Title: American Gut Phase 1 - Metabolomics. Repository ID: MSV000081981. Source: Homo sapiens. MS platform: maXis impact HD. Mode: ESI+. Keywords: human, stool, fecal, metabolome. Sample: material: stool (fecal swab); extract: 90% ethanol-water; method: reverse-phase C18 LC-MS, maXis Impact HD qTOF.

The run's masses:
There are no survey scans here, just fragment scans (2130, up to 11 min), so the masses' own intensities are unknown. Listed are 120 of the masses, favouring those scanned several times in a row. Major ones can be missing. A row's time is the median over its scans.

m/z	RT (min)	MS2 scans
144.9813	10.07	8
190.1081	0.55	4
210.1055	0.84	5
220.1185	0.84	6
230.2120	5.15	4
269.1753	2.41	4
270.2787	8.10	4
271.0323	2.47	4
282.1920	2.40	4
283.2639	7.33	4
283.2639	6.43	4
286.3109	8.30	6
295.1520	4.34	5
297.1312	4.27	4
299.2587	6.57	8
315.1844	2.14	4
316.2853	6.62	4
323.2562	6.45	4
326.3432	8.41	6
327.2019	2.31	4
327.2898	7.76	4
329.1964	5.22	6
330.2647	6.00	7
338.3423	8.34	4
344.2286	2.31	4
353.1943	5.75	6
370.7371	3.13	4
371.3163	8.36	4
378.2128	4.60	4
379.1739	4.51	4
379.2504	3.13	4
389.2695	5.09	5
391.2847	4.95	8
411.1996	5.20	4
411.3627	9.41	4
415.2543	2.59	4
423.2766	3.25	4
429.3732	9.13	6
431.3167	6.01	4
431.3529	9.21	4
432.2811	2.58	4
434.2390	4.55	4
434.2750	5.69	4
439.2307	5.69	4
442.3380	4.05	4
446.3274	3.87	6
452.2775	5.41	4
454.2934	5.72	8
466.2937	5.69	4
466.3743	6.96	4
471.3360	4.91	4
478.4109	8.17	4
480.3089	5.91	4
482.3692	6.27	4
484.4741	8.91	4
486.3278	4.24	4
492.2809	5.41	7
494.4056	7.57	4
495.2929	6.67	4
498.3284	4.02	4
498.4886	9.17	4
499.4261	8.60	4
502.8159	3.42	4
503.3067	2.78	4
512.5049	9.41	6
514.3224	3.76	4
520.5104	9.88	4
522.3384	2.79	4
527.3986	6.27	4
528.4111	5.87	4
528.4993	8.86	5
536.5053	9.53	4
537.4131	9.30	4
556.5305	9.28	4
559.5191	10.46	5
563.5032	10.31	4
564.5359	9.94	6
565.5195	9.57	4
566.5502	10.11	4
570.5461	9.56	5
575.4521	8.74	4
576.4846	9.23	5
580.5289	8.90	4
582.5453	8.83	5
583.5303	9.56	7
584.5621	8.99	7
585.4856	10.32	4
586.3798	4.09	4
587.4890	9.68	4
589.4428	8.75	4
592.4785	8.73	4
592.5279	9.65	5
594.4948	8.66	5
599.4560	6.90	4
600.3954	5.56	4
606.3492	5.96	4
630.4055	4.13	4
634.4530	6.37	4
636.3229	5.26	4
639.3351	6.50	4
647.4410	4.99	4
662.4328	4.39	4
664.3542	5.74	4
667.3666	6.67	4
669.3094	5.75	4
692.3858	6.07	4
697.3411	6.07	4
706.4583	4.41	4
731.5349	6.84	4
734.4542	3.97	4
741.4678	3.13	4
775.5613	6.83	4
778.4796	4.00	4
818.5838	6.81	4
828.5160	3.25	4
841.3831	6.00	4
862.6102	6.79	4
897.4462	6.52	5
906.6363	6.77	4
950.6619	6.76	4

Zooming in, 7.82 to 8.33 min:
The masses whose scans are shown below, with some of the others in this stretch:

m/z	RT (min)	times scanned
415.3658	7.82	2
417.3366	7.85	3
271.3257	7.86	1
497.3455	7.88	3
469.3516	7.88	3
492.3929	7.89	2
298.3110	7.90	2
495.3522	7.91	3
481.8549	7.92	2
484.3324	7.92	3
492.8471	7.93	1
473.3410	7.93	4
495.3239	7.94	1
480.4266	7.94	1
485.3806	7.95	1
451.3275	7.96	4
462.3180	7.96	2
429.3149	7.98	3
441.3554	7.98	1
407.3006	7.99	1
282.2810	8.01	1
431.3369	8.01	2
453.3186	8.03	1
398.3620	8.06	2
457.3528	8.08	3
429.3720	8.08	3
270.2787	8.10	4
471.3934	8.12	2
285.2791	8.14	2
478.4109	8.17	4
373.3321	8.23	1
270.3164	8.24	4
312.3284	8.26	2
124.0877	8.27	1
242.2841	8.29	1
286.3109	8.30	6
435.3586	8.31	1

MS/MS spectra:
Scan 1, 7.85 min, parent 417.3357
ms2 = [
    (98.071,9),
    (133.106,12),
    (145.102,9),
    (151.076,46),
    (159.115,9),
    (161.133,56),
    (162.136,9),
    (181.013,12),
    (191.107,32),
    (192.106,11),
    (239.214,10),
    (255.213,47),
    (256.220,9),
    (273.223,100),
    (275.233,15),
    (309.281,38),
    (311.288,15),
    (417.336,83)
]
The ion is C27H45O3+. Estimated probability 0.97.
Peaks: 145.102 C11H13+ | 151.076 C9H11O2+ | 161.133 C12H17+ | 191.107 C12H15O2+ | 273.223 C19H29O+ | 309.281 C20H37O2+ | 417.336 C27H45O3+ (precursor)
Possible structures for C27H44O3 [M+H]+ (probability): Tigogenin, CC1CCC2(OC1)OC1CC3C4CCC5CC(O)CCC5(C)C4CCC3(C)C1C2C: 26% | CC1CCC2(OC1)OC1CC3C4CCC5CCCCC5(C)C4CC(O)C3(C)C1C2C: 14% | CC1CCC2(OC1)OC1CC3C4CCC5CCC(O)CC5(C)C4CCC3(C)C1C2C: 11% | CC1CCC2(OC1)OC1CC3C4CCC5C(O)CCCC5(C)C4CCC3(C)C1C2C: 4% | CC1COC2(CC3C(CC4C5CCC6CC(O)CCC6(C)C5CCC34C)O2)C(C)C1: 3% | other: 42%

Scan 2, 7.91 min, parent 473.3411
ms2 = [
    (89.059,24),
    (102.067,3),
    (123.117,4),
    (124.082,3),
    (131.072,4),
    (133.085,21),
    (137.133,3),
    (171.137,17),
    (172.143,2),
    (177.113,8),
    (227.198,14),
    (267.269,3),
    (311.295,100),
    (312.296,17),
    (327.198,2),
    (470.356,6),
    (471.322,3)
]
[M+Na]+ of C31H46O2; a weak lead is Phylloquinone, CC(=CCC1=C(C)C(=O)c2ccccc2C1=O)CCCC(C)CCCC(C)CCCC(C)C or something close to it. A better scan would help confirm this. Estimated probability 0.51.
Peaks: 171.137 C10H19O2+ | 311.295 C20H39O2+

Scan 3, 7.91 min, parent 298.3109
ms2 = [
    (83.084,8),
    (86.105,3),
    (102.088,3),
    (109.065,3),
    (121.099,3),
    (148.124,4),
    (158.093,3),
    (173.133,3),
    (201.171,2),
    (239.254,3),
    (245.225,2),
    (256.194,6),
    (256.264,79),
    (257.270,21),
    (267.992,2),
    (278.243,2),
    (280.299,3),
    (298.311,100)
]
Ion C19H40NO+, likely [M+H]+ of C19H39NO; structure open. Estimated probability 0.91. Class: Fatty Acyls. A better scan would help confirm this.
Peaks: 256.264 C16H34NO+ | 298.311 C19H40NO+ (precursor)
Possible structures for C19H39NO [M+H]+ (probability): Hexadecanoic acid propylamide, CCCCCCCCCCCCCCCC(=O)NCCC: 20% | N,N-dimethylheptadecanamide, CCCCCCCCCCCCCCCCC(=O)N(C)C: 10% | other: 70%

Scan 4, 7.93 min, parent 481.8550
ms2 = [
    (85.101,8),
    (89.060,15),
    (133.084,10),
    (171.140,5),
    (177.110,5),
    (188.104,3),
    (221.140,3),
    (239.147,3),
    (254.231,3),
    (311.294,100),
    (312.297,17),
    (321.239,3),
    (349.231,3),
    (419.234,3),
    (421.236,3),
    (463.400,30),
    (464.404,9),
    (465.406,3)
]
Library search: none. No confident formula. By mass alone: 89.060 C4H9O2+, 85.101 C6H13+.

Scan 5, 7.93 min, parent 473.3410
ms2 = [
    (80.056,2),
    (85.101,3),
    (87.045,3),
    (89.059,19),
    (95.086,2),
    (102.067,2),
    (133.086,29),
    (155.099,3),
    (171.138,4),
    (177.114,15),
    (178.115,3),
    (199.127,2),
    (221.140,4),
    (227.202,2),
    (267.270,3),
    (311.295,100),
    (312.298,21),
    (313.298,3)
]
[M+Na]+ of C31H46O2; a weak lead is Phylloquinone, CC(=CCC1=C(C)C(=O)c2ccccc2C1=O)CCCC(C)CCCC(C)CCCC(C)C or something close to it. A better scan would help confirm this. Estimated probability 0.50.
Peaks: 171.138 C10H19O2+ | 311.295 C20H39O2+

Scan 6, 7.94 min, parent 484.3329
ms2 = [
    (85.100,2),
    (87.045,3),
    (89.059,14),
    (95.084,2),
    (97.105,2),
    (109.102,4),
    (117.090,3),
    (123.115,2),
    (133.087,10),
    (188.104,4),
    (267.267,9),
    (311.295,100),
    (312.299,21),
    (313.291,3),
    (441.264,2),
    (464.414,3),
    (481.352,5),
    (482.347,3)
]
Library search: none. No confident formula. By mass alone: 89.059 C4H9O2+.

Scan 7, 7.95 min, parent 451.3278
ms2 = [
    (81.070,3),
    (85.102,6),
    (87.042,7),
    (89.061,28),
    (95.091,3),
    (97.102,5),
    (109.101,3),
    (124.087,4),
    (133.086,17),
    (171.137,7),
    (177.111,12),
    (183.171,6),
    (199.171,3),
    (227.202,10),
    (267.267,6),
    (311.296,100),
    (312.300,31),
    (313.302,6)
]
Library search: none. No confident formula. By mass alone: 85.102 C6H13+.

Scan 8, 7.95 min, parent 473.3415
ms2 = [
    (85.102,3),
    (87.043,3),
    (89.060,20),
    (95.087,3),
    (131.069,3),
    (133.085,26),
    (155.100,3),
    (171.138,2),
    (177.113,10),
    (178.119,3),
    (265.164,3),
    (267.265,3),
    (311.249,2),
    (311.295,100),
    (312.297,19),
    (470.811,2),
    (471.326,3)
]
[M+Na]+ of C31H46O2; a weak lead is Phylloquinone, CC(=CCC1=C(C)C(=O)c2ccccc2C1=O)CCCC(C)CCCC(C)CCCC(C)C or something close to it. A better scan would help confirm this. Estimated probability 0.51.
Peaks: 311.295 C20H39O2+

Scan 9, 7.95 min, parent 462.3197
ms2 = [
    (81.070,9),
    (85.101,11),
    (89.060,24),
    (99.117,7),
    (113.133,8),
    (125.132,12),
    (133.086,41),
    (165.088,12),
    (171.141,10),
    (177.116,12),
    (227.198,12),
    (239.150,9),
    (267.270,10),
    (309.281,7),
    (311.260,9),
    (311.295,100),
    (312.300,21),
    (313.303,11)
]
Ion formula probably C27H44NO5+. A better scan would help confirm this. Estimated probability 0.79.
Peaks: 81.070 C6H9+ | 85.101 C6H13+ | 99.117 C7H15+ | 113.133 C8H17+ | 125.132 C9H17+ | 267.270 C18H35O+ | 311.260 C19H35O3+ | 311.295 C20H39O2+
Possible structures for C27H40O5 [M+NH4]+ (probability): Nummularogenin, CC1CCC2(OC1)OC1CC3C4CCC5CC(O)C(=O)CC5(C)C4CC(=O)C3(C)C1C2C: 7% | CC1CCC2(OC1)OC1CC3C4CCC5CC(O)CCC5(C)C4C(=O)C(=O)C3(C)C1C2C: 6% | Kammogenin, CC1CCC2(OC1)OC1CC3C4CC=C5CC(O)C(O)CC5(C)C4CC(=O)C3(C)C1C2C: 5% | CC1COC2(OC3CC4C5CCC6CC(O)CCC6(C)C5CC(=O)C4(C)C3C2C)C(=O)C1: 3% | other: 79%

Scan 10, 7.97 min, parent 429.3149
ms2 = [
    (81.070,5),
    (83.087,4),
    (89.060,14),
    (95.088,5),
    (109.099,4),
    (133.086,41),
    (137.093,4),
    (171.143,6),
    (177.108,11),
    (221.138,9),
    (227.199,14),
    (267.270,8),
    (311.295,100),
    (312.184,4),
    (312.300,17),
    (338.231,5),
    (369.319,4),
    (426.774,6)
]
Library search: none. No confident formula. By mass alone: 89.060 C4H9O2+.

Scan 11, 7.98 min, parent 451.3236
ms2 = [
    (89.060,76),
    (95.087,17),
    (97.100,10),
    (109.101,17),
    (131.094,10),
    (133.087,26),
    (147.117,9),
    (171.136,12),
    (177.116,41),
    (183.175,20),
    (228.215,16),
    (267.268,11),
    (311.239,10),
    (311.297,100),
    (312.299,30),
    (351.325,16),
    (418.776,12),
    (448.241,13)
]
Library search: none. No confident formula. By mass alone: 147.117 C11H15+, 109.101 C8H13+, 89.060 C4H9O2+. Often a marker: 89.060 (polyethylene glycol unit); isomers are possible.

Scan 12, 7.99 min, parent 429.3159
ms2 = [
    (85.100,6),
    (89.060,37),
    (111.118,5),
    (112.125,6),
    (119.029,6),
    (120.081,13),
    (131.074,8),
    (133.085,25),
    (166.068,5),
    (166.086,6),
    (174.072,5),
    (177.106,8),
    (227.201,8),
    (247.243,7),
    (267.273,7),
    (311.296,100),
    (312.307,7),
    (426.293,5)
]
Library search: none. No confident formula. By mass alone: 120.081 C8H10N+, 89.060 C4H9O2+. Often a marker: 89.060 (polyethylene glycol unit); isomers are possible.

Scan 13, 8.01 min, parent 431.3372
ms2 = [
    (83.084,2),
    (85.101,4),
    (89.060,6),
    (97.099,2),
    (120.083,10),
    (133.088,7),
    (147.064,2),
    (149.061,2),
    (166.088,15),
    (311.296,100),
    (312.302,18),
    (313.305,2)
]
[M+H]+ of C24H46O6; a weak lead is 2-[2-(2-octadecanoyloxyethoxy)ethoxy]acetic acid, CCCCCCCCCCCCCCCCCC(=O)OCCOCCOCC(=O)O or something close to it. Estimated probability 0.61.
Peaks: 85.101 C6H13+ | 311.296 C20H39O2+

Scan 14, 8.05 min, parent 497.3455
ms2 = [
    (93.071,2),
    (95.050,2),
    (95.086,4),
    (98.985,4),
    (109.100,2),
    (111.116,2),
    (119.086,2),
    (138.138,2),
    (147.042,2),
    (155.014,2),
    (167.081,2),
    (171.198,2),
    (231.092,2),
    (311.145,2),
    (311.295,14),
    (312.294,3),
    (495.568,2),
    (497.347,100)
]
Ion formula probably C26H50NaO7+. This ion alone may not settle the call.

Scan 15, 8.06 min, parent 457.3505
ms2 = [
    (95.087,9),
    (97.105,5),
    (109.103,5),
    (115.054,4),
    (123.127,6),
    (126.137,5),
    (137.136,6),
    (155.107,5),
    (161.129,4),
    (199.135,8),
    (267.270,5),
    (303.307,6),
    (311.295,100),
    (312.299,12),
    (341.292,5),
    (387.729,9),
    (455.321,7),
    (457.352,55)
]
Ion formula probably C26H49O6+. A better scan would help confirm this. Estimated probability 0.81.
Peaks: 115.054 C9H7+ | 155.107 C9H15O2+ | 267.270 C18H35O+ | 311.295 C20H39O2+ | 457.352 C26H49O6+ (precursor)

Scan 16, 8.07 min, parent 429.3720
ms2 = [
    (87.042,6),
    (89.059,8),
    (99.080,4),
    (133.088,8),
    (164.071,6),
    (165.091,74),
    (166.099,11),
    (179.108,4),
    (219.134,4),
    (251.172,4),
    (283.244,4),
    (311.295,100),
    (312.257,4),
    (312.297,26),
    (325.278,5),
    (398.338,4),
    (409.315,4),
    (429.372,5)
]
Ion formula probably C29H49O2+. A better scan would help confirm this. Estimated probability 0.87.
Peaks: 165.091 C10H13O2+ | 166.099 C10H14O2+• | 311.295 C20H39O2+ | 429.372 C29H49O2+ (precursor)

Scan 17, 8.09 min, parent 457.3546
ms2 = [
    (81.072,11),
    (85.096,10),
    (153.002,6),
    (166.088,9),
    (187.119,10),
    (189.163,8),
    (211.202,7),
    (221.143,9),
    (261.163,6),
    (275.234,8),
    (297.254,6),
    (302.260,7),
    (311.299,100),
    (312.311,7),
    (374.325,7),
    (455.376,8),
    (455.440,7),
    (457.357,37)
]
Ion formula probably C26H49O6+. A better scan would help confirm this. Some main peaks are unassigned, so the spectrum may be mixed.

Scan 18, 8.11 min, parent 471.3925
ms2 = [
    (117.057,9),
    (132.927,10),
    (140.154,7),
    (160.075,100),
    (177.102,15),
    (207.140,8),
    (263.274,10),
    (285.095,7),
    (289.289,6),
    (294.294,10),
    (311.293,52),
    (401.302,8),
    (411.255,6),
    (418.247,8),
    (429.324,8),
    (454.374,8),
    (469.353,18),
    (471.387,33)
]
Ion formula probably C30H51N2O2+. A better scan would help confirm this.

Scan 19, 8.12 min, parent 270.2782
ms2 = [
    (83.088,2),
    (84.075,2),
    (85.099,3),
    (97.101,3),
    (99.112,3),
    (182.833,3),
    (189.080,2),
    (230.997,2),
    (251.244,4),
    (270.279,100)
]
Ion formula probably C17H36NO+. A better scan would help confirm this.

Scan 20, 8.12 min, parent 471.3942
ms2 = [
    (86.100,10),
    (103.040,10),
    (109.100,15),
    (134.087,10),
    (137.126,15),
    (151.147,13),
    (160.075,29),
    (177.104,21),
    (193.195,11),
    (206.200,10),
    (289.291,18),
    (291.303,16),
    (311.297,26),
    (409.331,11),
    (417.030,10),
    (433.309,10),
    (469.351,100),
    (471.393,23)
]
The ion is C30H51N2O2+. A better scan would help confirm this.

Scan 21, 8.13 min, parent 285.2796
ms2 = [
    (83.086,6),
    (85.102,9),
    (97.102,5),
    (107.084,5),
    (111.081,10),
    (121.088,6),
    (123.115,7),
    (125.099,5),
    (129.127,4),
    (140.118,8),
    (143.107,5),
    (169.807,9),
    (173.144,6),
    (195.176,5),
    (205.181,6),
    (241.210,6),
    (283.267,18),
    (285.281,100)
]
Ion C18H37O2+, likely [M+H]+ of C18H36O2; structure open.

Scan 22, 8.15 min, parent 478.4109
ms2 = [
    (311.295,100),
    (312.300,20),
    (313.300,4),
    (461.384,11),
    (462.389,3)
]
The ion is C26H56NO6+. Some main peaks are unassigned, so the spectrum may be mixed.

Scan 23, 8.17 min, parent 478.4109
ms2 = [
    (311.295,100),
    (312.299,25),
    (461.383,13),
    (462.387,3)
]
The ion is C26H56NO6+. Some main peaks are unassigned, so the spectrum may be mixed.

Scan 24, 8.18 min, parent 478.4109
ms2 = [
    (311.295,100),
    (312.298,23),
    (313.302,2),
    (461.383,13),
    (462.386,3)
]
The ion is C26H56NO6+. Some main peaks are unassigned, so the spectrum may be mixed.

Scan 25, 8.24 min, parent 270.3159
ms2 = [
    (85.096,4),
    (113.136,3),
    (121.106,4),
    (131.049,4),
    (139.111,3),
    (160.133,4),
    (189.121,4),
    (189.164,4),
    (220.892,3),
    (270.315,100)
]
Ion formula probably C18H40N+.

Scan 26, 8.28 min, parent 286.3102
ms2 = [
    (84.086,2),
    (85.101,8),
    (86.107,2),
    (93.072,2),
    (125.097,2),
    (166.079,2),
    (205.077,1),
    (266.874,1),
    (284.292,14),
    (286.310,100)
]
Ion formula probably C18H40NO+. A better scan would help confirm this.

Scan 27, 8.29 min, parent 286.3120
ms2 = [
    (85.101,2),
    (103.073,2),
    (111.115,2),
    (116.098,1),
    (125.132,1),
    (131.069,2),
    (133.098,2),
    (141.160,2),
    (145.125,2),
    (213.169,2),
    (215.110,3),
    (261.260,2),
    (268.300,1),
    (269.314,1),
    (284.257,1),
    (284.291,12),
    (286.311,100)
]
Ion formula probably C18H40NO+. A better scan would help confirm this.

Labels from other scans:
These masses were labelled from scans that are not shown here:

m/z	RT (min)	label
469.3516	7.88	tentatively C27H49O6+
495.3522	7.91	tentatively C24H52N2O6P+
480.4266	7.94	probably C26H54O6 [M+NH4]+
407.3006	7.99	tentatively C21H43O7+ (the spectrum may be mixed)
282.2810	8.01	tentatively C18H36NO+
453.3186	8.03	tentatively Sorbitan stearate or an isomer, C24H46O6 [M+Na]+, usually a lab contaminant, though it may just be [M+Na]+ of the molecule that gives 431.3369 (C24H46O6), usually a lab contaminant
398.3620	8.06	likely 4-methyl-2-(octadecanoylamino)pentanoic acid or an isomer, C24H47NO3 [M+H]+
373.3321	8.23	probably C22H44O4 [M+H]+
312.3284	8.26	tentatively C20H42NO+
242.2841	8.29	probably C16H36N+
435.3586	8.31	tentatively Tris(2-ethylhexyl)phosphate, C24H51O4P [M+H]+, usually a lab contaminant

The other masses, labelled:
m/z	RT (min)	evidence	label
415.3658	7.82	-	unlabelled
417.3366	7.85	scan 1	C27H45O3+
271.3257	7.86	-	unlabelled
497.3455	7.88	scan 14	tentatively C26H50NaO7+
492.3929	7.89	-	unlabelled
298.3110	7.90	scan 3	probably C19H39NO [M+H]+
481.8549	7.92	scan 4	unlabelled
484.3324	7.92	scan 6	unlabelled
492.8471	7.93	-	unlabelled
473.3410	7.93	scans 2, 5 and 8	tentatively Phylloquinone or an isomer, C31H46O2 [M+Na]+
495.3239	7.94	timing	probably [M+2Na-H]+ of the molecule that gives 473.3410 (tentatively Phylloquinone or an isomer)
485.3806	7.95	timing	probably [M+Na]+ of the molecule that gives 480.4266 (C26H54O6)
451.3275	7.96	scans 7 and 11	unlabelled
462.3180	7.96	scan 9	tentatively C27H44NO5+
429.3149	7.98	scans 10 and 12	unlabelled
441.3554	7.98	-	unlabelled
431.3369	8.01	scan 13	tentatively 2-[2-(2-octadecanoyloxyethoxy)ethoxy]acetic acid or an isomer, C24H46O6 [M+H]+, usually a lab contaminant
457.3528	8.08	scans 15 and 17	tentatively C26H49O6+
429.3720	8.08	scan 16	tentatively C29H49O2+
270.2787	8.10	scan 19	tentatively C17H36NO+
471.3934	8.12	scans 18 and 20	tentatively C30H51N2O2+
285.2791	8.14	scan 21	probably C18H36O2 [M+H]+
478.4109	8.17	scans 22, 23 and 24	probably C26H56NO6+ (the spectrum may be mixed)
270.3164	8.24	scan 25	tentatively C18H40N+
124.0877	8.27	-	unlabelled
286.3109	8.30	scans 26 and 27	tentatively C18H40NO+

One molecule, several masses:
- At 7.93 min, 2 masses probably come from one molecule, tentatively Phylloquinone or an isomer (C31H46O2): 473.3410 [M+Na]+ and 495.3239 [M+2Na-H]+.
- At 7.94 min, 2 masses probably come from one molecule, C26H54O6: 480.4266 [M+NH4]+ and 485.3806 [M+Na]+.